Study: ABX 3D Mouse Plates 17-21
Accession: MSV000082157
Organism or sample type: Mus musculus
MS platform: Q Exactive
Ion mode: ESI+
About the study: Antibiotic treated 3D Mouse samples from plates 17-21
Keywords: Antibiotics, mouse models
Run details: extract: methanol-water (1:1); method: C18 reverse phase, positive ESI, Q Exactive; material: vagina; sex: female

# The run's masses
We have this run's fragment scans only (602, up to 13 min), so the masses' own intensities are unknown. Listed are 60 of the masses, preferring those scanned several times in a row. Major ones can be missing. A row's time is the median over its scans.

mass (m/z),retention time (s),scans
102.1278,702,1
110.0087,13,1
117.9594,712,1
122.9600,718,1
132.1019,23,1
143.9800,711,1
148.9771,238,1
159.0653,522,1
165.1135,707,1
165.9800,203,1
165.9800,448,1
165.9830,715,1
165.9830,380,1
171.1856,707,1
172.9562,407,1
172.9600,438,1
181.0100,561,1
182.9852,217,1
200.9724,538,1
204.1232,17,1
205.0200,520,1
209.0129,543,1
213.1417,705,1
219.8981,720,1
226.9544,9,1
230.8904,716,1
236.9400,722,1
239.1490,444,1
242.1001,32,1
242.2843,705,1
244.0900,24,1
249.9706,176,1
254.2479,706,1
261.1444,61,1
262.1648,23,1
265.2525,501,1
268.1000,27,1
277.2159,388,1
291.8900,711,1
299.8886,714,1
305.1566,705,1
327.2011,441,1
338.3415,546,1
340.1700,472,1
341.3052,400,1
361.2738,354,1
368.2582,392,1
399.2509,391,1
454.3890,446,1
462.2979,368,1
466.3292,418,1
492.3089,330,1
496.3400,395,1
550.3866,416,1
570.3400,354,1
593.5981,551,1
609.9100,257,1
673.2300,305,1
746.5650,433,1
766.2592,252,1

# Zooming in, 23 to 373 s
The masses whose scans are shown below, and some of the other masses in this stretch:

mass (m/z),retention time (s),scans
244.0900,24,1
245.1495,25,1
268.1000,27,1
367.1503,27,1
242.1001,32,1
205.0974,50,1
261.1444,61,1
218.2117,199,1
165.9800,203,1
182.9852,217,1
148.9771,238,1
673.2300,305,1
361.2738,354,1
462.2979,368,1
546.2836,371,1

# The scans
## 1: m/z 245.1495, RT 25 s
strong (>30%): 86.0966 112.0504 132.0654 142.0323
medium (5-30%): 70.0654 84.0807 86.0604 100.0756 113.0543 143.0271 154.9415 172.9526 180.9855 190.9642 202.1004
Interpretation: Likely formula C11H20N2O4 ([M+H]+, ion C11H21N2O4+). Estimated probability 0.97. Likely class: Carboxylic acids and derivatives.
Structure candidates for C11H20N2O4 [M+H]+, most likely first: CC(C)CC(N)C(=O)N1CC(O)CC1C(=O)O: 27%; isoleucyl-hydroxyproline, CCC(C)C(N)C(=O)N1CC(O)CC1C(=O)O: 22%; not listed: 51%
Assigned peaks: m/z 70.0654 C4H8N+; m/z 84.0807 C5H10N+; m/z 86.0604 C4H8NO+; m/z 86.0966 C5H12N+; m/z 100.0756 C5H10NO+; m/z 132.0654 C5H10NO3+

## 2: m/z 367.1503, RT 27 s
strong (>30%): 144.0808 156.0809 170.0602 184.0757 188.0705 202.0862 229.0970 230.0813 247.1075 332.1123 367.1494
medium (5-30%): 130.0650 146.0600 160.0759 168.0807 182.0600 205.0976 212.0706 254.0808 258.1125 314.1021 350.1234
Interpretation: C17H22N2O7, [M+H]+: 1-beta-D-Glucopyranosyl-L-tryptophan or an isomer (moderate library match). NC(Cc1cn(C2OC(CO)C(O)C(O)C2O)c2ccccc12)C(=O)O.
Assigned peaks: m/z 130.0650 C9H8N+; m/z 144.0808 C10H10N+; m/z 146.0600 C9H8NO+; m/z 156.0809 C11H10N+; m/z 160.0759 C10H10NO+; m/z 168.0807 C12H10N+; m/z 170.0602 C11H8NO+; m/z 182.0600 C12H8NO+; m/z 184.0757 C12H10NO+; m/z 188.0705 C11H10NO2+; m/z 202.0862 C12H12NO2+; m/z 229.0970 C13H13N2O2+; m/z 230.0813 C13H12NO3+; m/z 258.1125 C15H16NO3+; m/z 314.1021 C17H16NO5+ (loss of 2 H2O + NH3); m/z 332.1123 C17H18NO6+ (loss of H2O + NH3); m/z 367.1494 precursor

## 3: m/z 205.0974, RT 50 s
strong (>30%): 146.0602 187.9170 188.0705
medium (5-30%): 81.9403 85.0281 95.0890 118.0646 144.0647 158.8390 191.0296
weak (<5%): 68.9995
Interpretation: The ion is C11H13N2O2+. Estimated probability 1.00.
Structure candidates for C11H12N2O2 [M+H]+, most likely first: Tryptophan, NC(Cc1c[nH]c2ccccc12)C(=O)O: 15%; 2-(1H-indol-3-ylmethylamino)acetic acid, O=C(O)CNCc1c[nH]c2ccccc12: 4%; not listed: 81%
Assigned peaks: m/z 85.0281 C4H5O2+; m/z 118.0646 C8H8N+ (loss of C3H5NO2); m/z 146.0602 C9H8NO+ (loss of C2H5NO); m/z 188.0705 C11H10NO2+ (loss of NH3)

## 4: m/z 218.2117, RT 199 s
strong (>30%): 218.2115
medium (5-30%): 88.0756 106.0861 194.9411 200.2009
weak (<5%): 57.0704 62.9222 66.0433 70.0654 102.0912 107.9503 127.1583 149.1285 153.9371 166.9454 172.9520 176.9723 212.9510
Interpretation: The ion is C12H28NO2+. Estimated probability 0.98.
Assigned peaks: m/z 57.0704 C4H9+; m/z 200.2009 C12H26NO+ (loss of H2O); m/z 218.2115 precursor

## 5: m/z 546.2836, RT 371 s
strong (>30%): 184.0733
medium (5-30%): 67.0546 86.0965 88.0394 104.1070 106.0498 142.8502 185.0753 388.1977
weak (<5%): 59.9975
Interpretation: Likely formula C26H44NO9P ([M+H]+, ion C26H45NO9P+). Estimated probability 0.91. Likely class: Glycerophospholipids.
Assigned peaks: m/z 67.0546 C5H7+; m/z 86.0965 C5H12N+; m/z 88.0394 C3H6NO2+; m/z 104.1070 C5H14NO+; m/z 106.0498 C3H8NO3+; m/z 184.0733 C5H15NO4P+

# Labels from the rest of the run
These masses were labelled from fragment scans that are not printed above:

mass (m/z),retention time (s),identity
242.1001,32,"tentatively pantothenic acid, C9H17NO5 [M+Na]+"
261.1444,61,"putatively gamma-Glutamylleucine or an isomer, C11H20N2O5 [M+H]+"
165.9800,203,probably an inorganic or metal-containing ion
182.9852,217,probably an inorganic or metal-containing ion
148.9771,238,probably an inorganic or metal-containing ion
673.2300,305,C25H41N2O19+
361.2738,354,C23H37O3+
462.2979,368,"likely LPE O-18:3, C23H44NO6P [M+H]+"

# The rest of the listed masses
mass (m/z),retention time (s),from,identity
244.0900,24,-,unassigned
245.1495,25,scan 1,probably C11H20N2O4 [M+H]+
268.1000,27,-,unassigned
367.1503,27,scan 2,"tentatively 1-beta-D-Glucopyranosyl-L-tryptophan or an isomer, C17H22N2O7 [M+H]+"
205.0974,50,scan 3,C11H13N2O2+
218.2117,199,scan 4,C12H28NO2+
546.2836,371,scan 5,probably C26H44NO9P [M+H]+